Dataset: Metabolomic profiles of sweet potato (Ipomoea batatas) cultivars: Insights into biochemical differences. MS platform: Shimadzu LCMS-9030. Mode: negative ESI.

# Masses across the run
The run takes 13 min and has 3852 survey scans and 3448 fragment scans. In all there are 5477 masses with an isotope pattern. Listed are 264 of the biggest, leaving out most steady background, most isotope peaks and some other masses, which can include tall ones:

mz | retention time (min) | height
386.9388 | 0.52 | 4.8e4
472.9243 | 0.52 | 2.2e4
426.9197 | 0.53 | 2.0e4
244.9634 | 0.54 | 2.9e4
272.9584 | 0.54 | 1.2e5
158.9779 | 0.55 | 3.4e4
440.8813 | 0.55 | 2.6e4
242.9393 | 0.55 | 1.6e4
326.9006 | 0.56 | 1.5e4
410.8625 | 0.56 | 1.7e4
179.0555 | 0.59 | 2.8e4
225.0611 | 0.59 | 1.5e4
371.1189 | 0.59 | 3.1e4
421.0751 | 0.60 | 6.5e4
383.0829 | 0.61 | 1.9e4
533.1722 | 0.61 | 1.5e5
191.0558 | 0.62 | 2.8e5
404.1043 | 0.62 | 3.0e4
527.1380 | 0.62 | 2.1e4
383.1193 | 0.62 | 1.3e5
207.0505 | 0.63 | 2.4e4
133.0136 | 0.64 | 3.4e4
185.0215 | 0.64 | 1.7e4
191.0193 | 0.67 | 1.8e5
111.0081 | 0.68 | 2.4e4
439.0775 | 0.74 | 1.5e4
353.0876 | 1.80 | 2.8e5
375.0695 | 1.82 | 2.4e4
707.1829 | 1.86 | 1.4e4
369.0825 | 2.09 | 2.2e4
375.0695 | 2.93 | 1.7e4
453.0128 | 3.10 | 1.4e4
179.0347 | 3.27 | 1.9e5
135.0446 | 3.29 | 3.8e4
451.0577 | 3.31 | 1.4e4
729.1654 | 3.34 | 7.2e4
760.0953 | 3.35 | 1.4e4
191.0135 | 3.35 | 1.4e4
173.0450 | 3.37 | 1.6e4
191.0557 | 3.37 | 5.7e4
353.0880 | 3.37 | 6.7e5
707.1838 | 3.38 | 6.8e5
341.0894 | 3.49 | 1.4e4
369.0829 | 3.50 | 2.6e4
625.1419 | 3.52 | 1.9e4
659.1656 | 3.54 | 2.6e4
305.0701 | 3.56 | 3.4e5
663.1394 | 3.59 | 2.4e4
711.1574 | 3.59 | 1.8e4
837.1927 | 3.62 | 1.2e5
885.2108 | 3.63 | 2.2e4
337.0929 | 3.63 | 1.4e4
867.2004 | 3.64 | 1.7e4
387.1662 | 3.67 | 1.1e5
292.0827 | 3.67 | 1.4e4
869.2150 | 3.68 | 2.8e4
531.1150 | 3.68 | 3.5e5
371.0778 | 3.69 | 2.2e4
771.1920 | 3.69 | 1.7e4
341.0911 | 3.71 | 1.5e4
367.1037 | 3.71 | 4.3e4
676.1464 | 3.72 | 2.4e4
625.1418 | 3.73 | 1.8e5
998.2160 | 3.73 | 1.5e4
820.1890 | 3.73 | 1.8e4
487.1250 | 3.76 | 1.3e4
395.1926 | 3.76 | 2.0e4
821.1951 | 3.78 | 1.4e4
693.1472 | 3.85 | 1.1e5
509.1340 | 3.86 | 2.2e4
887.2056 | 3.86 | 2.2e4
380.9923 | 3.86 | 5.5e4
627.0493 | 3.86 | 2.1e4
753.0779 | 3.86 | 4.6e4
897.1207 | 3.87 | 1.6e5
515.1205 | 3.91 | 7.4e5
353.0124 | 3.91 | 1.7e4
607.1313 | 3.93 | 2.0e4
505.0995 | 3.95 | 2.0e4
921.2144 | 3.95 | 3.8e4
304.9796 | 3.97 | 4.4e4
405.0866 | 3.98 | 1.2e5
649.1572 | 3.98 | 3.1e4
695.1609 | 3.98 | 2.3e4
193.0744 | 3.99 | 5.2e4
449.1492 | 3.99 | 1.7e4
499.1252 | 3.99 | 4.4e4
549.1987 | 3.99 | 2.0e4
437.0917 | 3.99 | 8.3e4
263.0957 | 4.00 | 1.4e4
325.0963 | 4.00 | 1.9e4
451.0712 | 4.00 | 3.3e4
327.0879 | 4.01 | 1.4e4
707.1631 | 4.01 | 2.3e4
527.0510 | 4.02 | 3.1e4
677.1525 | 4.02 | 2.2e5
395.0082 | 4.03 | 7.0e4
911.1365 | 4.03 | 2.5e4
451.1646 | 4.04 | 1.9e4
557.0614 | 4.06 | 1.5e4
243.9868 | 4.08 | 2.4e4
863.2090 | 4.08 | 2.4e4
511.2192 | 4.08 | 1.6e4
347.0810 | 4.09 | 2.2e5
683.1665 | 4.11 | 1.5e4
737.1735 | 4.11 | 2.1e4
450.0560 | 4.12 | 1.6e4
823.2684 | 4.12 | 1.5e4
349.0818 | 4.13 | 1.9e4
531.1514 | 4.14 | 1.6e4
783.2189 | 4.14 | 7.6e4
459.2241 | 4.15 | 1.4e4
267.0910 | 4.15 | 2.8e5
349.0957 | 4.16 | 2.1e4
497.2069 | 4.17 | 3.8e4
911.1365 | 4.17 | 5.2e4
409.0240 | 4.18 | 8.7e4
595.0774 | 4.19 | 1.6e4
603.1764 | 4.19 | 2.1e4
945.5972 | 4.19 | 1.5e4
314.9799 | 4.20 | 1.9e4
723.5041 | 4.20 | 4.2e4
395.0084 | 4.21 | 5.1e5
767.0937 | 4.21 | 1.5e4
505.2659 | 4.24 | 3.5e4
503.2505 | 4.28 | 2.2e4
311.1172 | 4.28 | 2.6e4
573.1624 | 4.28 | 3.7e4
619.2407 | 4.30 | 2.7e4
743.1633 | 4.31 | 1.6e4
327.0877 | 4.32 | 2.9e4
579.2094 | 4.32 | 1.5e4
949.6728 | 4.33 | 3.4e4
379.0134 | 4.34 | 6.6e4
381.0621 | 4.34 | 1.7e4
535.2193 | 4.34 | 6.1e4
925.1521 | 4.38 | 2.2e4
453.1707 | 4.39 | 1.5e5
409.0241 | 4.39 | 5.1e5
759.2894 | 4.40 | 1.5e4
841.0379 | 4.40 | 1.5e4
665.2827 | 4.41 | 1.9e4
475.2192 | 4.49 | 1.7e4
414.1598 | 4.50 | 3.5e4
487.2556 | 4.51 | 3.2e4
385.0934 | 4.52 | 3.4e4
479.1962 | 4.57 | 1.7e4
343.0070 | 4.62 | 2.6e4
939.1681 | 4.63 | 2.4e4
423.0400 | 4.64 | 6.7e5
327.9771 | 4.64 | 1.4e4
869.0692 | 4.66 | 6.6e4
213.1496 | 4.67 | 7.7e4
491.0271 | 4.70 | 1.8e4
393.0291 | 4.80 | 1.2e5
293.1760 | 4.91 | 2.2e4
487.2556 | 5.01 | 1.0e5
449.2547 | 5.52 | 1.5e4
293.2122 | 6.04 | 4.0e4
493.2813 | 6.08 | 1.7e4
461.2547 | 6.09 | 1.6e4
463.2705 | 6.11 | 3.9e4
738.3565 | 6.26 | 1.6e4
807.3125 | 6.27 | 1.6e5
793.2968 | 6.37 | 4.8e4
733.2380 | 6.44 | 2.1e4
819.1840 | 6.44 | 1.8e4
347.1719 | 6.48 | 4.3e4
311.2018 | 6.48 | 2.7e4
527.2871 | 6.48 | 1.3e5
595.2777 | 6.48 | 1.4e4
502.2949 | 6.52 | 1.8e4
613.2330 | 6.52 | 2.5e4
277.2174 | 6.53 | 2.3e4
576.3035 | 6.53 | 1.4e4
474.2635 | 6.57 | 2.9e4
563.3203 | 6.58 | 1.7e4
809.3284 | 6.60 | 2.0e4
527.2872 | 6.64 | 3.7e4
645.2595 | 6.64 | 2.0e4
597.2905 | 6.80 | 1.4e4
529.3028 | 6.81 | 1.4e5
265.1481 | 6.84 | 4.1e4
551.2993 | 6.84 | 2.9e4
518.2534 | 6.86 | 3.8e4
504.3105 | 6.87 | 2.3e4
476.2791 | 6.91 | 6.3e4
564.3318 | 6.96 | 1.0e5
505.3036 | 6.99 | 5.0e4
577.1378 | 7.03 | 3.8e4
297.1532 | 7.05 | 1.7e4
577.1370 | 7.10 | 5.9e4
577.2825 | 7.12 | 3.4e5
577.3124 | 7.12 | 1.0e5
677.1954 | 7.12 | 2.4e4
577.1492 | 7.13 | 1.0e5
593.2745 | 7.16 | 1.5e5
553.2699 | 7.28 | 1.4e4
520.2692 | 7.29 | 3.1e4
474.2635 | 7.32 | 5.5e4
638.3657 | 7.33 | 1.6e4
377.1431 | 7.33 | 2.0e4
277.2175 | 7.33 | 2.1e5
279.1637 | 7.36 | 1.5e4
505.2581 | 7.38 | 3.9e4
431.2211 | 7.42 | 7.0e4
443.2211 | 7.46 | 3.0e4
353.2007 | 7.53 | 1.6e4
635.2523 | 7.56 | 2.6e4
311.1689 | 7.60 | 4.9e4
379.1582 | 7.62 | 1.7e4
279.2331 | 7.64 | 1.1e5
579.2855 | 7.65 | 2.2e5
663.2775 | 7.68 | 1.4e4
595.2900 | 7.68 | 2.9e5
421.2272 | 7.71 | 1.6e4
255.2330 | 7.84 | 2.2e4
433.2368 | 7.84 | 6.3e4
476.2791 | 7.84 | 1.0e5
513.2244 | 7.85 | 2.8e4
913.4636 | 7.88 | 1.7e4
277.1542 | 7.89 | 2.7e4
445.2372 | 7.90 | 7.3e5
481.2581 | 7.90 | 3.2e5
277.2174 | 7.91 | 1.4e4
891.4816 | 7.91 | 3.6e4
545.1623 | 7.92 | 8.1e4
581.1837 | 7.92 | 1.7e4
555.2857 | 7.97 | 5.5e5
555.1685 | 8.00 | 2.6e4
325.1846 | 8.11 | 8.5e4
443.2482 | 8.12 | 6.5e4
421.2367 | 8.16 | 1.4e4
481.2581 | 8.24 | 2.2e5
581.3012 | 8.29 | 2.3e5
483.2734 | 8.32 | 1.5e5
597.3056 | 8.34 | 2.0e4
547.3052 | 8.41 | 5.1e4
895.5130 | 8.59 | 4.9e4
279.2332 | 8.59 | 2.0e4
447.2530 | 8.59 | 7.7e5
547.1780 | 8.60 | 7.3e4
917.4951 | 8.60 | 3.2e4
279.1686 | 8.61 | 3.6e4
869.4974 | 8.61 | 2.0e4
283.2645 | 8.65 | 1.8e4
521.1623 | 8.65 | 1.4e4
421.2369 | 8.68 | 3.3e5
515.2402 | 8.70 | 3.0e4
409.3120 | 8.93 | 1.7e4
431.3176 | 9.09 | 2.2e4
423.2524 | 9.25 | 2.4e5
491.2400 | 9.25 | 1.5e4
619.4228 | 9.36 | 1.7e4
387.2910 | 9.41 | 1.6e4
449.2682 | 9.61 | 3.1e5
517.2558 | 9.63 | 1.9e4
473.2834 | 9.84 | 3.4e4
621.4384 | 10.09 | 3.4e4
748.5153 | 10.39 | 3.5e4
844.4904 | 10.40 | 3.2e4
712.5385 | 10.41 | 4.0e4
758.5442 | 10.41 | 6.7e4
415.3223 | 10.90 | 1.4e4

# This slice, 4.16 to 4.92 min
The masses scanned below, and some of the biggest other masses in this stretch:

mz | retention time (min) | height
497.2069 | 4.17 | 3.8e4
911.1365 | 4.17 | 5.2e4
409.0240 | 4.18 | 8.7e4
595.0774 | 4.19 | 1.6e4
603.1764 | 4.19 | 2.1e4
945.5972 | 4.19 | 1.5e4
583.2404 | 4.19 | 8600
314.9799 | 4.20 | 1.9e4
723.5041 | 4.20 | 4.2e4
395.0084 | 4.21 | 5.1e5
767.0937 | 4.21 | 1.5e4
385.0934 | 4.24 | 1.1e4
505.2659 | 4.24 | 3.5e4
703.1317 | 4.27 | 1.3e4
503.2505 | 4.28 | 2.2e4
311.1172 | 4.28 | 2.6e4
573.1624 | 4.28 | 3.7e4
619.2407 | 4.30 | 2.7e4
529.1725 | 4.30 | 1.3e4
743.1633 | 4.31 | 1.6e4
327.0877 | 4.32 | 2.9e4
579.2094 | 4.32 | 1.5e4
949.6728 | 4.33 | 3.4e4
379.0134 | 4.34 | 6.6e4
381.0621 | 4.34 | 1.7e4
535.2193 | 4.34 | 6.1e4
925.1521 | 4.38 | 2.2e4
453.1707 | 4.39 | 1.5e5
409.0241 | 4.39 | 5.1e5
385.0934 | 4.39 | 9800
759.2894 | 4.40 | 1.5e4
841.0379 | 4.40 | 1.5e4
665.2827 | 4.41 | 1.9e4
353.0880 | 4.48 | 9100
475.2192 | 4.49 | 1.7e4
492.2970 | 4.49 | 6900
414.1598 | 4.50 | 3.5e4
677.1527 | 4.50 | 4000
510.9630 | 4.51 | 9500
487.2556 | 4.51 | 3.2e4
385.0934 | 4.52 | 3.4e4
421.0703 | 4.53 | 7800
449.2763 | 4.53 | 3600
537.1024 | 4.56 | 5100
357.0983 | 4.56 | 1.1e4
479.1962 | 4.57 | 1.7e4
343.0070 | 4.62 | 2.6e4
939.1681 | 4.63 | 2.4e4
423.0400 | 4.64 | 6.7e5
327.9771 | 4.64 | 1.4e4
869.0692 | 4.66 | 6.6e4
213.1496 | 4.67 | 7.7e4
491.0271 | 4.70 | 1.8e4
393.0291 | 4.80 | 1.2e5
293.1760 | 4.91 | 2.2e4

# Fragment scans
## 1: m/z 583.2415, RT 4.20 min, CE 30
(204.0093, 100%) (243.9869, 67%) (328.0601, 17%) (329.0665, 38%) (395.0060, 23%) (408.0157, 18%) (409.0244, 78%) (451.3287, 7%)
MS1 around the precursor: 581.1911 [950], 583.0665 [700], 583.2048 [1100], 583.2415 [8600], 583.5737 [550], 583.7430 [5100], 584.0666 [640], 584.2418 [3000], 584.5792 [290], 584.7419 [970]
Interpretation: Reads as multiply charged ion. Another ion of the same compound would help confirm this. Confidence 0.90.

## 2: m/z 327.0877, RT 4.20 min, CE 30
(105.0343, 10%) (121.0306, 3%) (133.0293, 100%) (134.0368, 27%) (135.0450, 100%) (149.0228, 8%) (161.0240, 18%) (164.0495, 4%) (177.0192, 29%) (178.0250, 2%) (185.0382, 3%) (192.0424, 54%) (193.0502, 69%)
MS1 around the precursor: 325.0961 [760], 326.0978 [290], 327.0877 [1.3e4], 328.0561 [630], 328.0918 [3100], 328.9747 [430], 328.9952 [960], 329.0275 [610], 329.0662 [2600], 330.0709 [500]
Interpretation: Ion C18H15O6-, likely [M-H]- of C18H16O6; structure open. Confidence 0.98.
Ranked candidates for C18H16O6 [M-H]-: COC(=O)C=Cc1ccc2c(c1)OCC(c1ccc(O)c(O)c1)O2 (in silico) (13%) | COC(=O)C=Cc1cc(O)c2c(c1)CC(c1ccc(O)c(O)c1)O2 (12%) | other (75%)
Assigned peaks: 105.0343 C7H5O- | 133.0293 C8H5O2- | 134.0368 C8H6O2-• | 135.0450 C8H7O2- | 161.0240 C9H5O3- | 177.0192 C9H5O4- | 192.0424 C10H8O4-• | 193.0502 C10H9O4-

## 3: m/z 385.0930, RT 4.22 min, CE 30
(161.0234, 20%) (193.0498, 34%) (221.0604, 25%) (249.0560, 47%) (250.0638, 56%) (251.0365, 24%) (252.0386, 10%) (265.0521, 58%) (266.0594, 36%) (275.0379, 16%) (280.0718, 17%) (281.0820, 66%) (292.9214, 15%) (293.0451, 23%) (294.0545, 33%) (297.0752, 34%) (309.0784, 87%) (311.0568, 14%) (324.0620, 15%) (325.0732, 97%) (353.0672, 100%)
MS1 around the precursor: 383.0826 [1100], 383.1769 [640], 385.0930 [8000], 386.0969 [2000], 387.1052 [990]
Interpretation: Composition C20H17O8-; not identified further. Confidence 1.00.
Assigned peaks: 161.0234 C9H5O3- | 193.0498 C10H9O4- | 221.0604 C15H9O2- | 249.0560 C16H9O3- | 250.0638 C16H10O3-• | 266.0594 C16H10O4-• | 280.0718 C17H12O4-• | 281.0820 C17H13O4- | 293.0451 C17H9O5- | 294.0545 C17H10O5-• | 297.0752 C17H13O5- | 311.0568 C17H11O6- | 324.0620 C18H12O6-• | 325.0732 C18H13O6- | 353.0672 C19H13O7-

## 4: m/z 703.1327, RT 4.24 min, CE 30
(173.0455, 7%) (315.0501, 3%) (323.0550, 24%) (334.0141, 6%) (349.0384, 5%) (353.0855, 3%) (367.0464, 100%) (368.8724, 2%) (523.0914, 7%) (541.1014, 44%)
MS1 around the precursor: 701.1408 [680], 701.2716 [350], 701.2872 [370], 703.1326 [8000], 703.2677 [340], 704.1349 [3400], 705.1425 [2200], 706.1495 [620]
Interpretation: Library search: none. Tentative formulas, best first: C23H31N2O23- 0.17.

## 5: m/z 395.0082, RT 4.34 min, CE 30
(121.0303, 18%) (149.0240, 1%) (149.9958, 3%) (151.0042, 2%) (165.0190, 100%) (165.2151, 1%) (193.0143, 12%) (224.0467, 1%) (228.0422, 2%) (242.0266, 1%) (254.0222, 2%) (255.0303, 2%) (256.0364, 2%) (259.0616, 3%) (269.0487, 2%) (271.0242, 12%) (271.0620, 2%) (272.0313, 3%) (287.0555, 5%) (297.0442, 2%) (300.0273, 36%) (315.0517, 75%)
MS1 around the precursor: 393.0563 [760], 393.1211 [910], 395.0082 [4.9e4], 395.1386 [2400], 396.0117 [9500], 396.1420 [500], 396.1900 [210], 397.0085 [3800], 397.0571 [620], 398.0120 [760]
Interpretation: Ion C16H11O10S-, likely [M-H]- of C16H12O10S; structure open. Confidence 0.99. Class: Flavonoids.
Ranked candidates for C16H12O10S [M-H]-: Rhamnetin 3-O-sulfate, COc1cc(O)c2c(=O)c(OS(=O)(=O)O)c(-c3ccc(O)c(O)c3)oc2c1 (7%) | COc1cc(O)c2c(=O)c(O)c(-c3ccc(O)c(OS(=O)(=O)O)c3)oc2c1 (in silico) (7%) | other (86%)
Assigned peaks: 121.0303 C7H5O2- | 165.0190 C8H5O4- | 193.0143 C9H5O5- | 287.0555 C15H11O6- | 300.0273 C15H8O7-• | 315.0517 C16H11O7-

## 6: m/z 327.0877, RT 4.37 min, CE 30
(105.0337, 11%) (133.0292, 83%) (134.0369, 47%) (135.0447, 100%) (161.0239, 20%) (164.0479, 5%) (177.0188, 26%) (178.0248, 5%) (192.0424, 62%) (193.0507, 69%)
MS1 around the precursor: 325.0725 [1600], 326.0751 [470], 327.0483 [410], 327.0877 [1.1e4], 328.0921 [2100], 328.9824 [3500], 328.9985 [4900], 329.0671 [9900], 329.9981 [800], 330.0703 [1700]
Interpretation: Ion C18H15O6-, likely [M-H]- of C18H16O6; structure open. Confidence 0.98.
Ranked candidates for C18H16O6 [M-H]-: COC(=O)C=Cc1ccc2c(c1)OCC(c1ccc(O)c(O)c1)O2 (in silico) (13%) | COC(=O)C=Cc1cc(O)c2c(c1)CC(c1ccc(O)c(O)c1)O2 (12%) | other (75%)
Assigned peaks: 105.0337 C7H5O- | 133.0292 C8H5O2- | 134.0369 C8H6O2-• | 135.0447 C8H7O2- | 161.0239 C9H5O3- | 177.0188 C9H5O4- | 192.0424 C10H8O4-• | 193.0507 C10H9O4-

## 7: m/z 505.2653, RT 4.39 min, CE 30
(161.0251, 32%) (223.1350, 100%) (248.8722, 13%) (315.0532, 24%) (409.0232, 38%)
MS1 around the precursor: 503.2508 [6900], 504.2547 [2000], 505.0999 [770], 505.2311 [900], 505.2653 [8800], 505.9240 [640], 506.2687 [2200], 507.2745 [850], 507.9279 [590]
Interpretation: Best ion formula, uncertain: C24H41O11-. This scan alone may not settle the call.

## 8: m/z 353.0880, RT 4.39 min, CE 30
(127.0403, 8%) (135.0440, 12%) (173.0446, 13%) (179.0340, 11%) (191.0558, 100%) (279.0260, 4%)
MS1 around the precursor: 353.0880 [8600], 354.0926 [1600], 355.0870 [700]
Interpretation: Composition C16H17O9-; not identified further. Confidence 1.00. Class: Organooxygen compounds.
Assigned peaks: 127.0403 C6H7O3- | 135.0440 C8H7O2- | 173.0446 C7H9O5- | 179.0340 C9H7O4- | 191.0558 C7H11O6-

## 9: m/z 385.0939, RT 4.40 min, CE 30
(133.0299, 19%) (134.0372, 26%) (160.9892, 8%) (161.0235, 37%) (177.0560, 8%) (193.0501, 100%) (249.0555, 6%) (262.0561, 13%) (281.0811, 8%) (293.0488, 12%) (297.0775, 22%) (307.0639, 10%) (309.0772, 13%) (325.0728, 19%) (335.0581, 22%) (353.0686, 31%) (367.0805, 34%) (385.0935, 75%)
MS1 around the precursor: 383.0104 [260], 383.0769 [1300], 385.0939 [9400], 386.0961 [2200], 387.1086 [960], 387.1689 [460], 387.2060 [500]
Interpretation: Composition C20H17O8-; not identified further. Confidence 1.00.
Assigned peaks: 133.0299 C8H5O2- | 134.0372 C8H6O2-• | 161.0235 C9H5O3- | 177.0560 C10H9O3- | 193.0501 C10H9O4- | 249.0555 C16H9O3- | 281.0811 C17H13O4- | 297.0775 C17H13O5- | 309.0772 C18H13O5- | 325.0728 C18H13O6- | 367.0805 C20H15O7- | 385.0935 precursor

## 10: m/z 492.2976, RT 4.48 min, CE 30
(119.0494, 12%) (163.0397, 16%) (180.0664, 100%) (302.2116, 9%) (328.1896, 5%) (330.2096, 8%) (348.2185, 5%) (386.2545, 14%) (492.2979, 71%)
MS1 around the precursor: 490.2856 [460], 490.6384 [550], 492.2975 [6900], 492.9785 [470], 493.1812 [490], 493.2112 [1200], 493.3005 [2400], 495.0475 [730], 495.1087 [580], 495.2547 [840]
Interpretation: Ion C27H42NO7-, likely [M-H]- of C27H43NO7; structure open. Confidence 0.96.
Assigned peaks: 119.0494 C8H7O- | 163.0397 C9H7O3- | 180.0664 C9H10NO3- | 302.2116 C19H28NO2- | 328.1896 C20H26NO3- | 348.2185 C20H30NO4- | 386.2545 C20H36NO6- | 492.2979 precursor

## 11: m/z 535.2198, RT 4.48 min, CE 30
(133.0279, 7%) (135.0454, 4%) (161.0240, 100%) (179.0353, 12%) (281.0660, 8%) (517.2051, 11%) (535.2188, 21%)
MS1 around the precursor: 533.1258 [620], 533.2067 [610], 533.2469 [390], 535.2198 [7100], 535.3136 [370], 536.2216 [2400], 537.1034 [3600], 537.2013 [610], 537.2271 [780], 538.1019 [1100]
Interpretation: Ion C27H35O11-, likely [M-H]- of C27H36O11; structure open. Confidence 0.99.
Assigned peaks: 161.0240 C9H5O3- | 179.0353 C9H7O4- | 281.0660 C13H13O7- | 517.2051 C27H33O10- | 535.2188 precursor

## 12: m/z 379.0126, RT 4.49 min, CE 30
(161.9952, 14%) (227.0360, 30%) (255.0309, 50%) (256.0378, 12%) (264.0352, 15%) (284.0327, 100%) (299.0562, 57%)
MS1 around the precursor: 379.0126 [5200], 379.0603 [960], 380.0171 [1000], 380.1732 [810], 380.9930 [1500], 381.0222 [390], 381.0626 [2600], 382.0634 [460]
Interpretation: Ion C16H11O9S-, likely [M-H]- of C16H12O9S; structure open. Confidence 0.99. Class: Flavonoids.
Ranked candidates for C16H12O9S [M-H]-: COc1c(-c2ccc(O)cc2)oc2cc(OS(=O)(=O)O)cc(O)c2c1=O (in silico) (13%) | other (87%)
Assigned peaks: 227.0360 C13H7O4- | 256.0378 C14H8O5-• | 284.0327 C15H8O6-• | 299.0562 C16H11O6-

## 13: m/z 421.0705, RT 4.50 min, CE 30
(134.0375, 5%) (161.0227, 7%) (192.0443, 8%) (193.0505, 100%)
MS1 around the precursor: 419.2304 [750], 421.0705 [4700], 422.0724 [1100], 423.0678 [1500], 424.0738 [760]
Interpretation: Composition C20H18ClO8-; not identified further. Another ion of the same compound would help confirm this. Confidence 0.98.
Assigned peaks: 193.0505 C10H9O4-

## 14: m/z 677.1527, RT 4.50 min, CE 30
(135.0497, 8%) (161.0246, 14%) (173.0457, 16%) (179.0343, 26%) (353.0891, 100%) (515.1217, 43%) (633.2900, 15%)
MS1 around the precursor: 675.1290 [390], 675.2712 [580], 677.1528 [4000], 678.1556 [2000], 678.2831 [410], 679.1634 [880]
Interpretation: Level 3: C34H30O15 | [M-H]- | 3,4,5-tricaffeoylquinic acid or isomer | O=C(C=Cc1ccc(O)c(O)c1)OC1CC(O)(C(=O)O)CC(OC(=O)C=Cc2ccc(O)c(O)c2)C1OC(=O)C=Cc1ccc(O)c(O)c1.
Assigned peaks: 161.0246 C9H5O3- | 173.0457 C7H9O5- | 179.0343 C9H7O4- | 353.0891 C16H17O9- | 515.1217 C25H23O12-

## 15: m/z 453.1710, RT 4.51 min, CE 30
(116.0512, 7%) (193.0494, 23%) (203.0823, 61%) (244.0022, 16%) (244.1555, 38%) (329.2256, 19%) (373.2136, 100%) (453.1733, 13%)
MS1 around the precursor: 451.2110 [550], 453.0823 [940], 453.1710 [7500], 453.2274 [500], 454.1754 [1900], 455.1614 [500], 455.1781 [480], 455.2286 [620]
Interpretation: Ion C21H29N2O7S-, likely [M-H]- of C21H30N2O7S; structure open. Confidence 0.83.
Ranked candidates for C21H30N2O7S [M-H]-: O=C(CCCCCCCCCOS(=O)(=O)O)NC(Cc1c[nH]c2ccccc12)C(=O)O (in silico) (13%) | CC(CCCCCCCC(=O)NC(Cc1c[nH]c2ccccc12)C(=O)O)OS(=O)(=O)O (in silico) (5%) | other (82%)
Assigned peaks: 116.0512 C8H6N- | 193.0494 C10H9O4- | 203.0823 C11H11N2O2- | 244.1555 C12H22NO4- | 373.2136 C21H29N2O4- | 453.1733 precursor

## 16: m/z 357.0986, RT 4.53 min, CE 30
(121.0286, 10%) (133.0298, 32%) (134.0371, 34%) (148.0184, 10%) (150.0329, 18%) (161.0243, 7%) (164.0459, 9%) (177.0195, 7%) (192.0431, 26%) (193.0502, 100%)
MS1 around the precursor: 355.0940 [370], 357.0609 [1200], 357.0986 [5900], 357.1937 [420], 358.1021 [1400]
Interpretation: Ion C19H17O7-, likely [M-H]- of C19H18O7; structure open. Confidence 0.98.
Assigned peaks: 121.0286 C7H5O2- | 133.0298 C8H5O2- | 134.0371 C8H6O2-• | 150.0329 C8H6O3-• | 161.0243 C9H5O3- | 177.0195 C9H5O4- | 192.0431 C10H8O4-• | 193.0502 C10H9O4-

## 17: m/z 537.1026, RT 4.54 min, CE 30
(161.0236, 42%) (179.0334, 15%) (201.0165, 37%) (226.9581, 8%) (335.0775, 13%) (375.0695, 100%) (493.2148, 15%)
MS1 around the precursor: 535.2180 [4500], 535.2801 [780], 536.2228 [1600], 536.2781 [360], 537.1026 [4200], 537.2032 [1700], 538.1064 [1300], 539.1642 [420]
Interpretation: Composition C25H22NaO12-; not identified further. Confidence 0.97. Class: Organooxygen compounds. Another ion of the same compound would help confirm this.
Assigned peaks: 161.0236 C9H5O3- | 201.0165 C9H6NaO4- | 335.0775 C16H15O8-

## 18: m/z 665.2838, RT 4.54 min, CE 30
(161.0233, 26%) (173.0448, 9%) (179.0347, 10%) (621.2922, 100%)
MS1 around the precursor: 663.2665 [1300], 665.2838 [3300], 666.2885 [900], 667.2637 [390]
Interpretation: Composition C33H45O14-; not identified further. Confidence 0.99. Class: Prenol lipids.
Assigned peaks: 161.0233 C9H5O3- | 173.0448 C7H9O5- | 179.0347 C9H7O4- | 621.2922 C32H45O12-

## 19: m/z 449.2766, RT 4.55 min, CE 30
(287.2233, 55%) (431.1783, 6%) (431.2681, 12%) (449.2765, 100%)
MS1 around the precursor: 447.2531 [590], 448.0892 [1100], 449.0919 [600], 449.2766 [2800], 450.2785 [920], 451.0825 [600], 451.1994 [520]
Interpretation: Ion C22H41O9-, likely [M-H]- of C22H42O9; structure open. Confidence 0.91.
Assigned peaks: 287.2233 C16H31O4- | 449.2765 precursor

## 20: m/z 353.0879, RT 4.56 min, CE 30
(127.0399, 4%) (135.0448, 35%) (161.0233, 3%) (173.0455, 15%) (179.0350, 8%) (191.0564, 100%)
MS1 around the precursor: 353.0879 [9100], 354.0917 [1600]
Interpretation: Putatively Chlorogenic Acid (C16H18O9, [M-H]-): OC1(C(=O)O)CC(O)C(O)C(OC(=O)C=Cc2ccc(O)c(O)c2)C1 Alternative with the same formula: Cryptochlorogenic acid (O=C(C=Cc1ccc(O)c(O)c1)OC1C(O)CC(O)(C(=O)O)CC1O).
Assigned peaks: 135.0448 C8H7O2- | 161.0233 C9H5O3- | 173.0455 C7H9O5- | 179.0350 C9H7O4- | 191.0564 C7H11O6-

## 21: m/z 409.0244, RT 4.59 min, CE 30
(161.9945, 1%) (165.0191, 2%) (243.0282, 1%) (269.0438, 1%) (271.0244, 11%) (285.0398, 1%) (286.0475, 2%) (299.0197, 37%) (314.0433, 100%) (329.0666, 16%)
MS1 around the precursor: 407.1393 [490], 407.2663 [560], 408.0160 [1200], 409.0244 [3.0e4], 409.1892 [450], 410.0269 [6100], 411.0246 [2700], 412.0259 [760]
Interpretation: Ion C17H13O10S-, likely [M-H]- of C17H14O10S; structure open. Confidence 0.99. Class: Flavonoids.
Assigned peaks: 314.0433 C16H10O7-• | 329.0666 C17H13O7-

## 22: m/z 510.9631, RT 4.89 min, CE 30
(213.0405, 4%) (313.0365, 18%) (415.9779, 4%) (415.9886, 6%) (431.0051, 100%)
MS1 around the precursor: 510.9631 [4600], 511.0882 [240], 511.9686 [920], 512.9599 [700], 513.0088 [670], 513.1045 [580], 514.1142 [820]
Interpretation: Best ion formula, uncertain: C17H12NaO13S2-. Another ion of the same compound would help confirm this. Confidence 0.74.
Assigned peaks: 213.0405 C9H9O6- | 313.0365 C16H9O7- | 431.0051 C17H12NaO10S-

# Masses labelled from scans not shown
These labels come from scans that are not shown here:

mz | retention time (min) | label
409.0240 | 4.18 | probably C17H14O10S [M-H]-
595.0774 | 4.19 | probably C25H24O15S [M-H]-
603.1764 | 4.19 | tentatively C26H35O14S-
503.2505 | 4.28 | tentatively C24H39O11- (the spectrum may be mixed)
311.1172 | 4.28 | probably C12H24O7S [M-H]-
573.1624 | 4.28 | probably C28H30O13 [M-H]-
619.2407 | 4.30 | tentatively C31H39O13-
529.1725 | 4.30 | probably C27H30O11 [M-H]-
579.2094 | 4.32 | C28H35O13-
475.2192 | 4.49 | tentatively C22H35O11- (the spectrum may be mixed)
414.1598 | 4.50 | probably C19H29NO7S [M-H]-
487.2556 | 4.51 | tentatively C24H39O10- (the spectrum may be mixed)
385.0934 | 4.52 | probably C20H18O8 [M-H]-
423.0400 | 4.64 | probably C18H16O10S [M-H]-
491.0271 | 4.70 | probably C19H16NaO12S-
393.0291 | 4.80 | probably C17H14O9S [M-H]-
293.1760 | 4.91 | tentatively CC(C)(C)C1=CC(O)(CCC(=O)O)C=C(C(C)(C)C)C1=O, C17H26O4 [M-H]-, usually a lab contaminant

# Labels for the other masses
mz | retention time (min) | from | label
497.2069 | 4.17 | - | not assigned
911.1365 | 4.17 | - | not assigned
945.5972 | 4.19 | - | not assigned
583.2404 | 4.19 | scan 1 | probably a multiply charged ion
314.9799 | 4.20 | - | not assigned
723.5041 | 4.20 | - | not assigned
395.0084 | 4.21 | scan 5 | probably C16H12O10S [M-H]-
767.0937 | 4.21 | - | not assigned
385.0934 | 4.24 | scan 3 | C20H17O8-
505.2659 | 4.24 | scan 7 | tentatively C24H41O11-
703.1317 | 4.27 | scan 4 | not assigned
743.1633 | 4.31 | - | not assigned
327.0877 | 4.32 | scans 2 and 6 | probably C18H16O6 [M-H]-
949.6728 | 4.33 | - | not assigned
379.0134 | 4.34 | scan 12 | probably C16H12O9S [M-H]-
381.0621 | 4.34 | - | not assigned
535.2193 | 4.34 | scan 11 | probably C27H36O11 [M-H]-
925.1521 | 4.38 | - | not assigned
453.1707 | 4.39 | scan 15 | probably C21H30N2O7S [M-H]-
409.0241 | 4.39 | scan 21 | probably C17H14O10S [M-H]-
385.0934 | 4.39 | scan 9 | C20H17O8-
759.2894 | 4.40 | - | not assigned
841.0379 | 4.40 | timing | probably [2M+Na-2H]- of the molecule that gives 409.0241 (C17H14O10S)
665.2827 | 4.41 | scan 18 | C33H45O14-
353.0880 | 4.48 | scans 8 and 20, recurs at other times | putatively Chlorogenic Acid or an isomer, C16H18O9 [M-H]- (perhaps background, or a peak's tail)
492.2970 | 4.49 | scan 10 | probably C27H43NO7 [M-H]-
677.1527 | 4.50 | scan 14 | tentatively 3,4,5-tricaffeoylquinic acid or an isomer, C34H30O15 [M-H]-
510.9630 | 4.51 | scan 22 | tentatively C17H12NaO13S2-
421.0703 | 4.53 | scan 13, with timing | probably [M+Cl]- of the molecule that gives 385.0934 (C20H18O8)
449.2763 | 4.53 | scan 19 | probably C22H42O9 [M-H]-
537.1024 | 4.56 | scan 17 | probably C25H22NaO12-
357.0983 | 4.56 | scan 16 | probably C19H18O7 [M-H]-
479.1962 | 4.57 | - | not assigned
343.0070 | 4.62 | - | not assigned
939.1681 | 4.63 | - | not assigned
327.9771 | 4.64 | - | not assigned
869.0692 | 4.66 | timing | probably [2M+Na-2H]- of the molecule that gives 423.0400 (C18H16O10S)
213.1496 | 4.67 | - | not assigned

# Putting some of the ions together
- At 4.39 min, 2 masses probably come from one molecule, C17H14O10S: 409.0241 [M-H]- and 841.0379 [2M+Na-2H]-.
- At 4.52 min, 2 masses probably come from one molecule, C20H18O8: 385.0934 [M-H]- and 421.0703 [M+Cl]-.
- At 4.64 min, 2 masses probably come from one molecule, C18H16O10S: 423.0400 [M-H]- and 869.0692 [2M+Na-2H]-.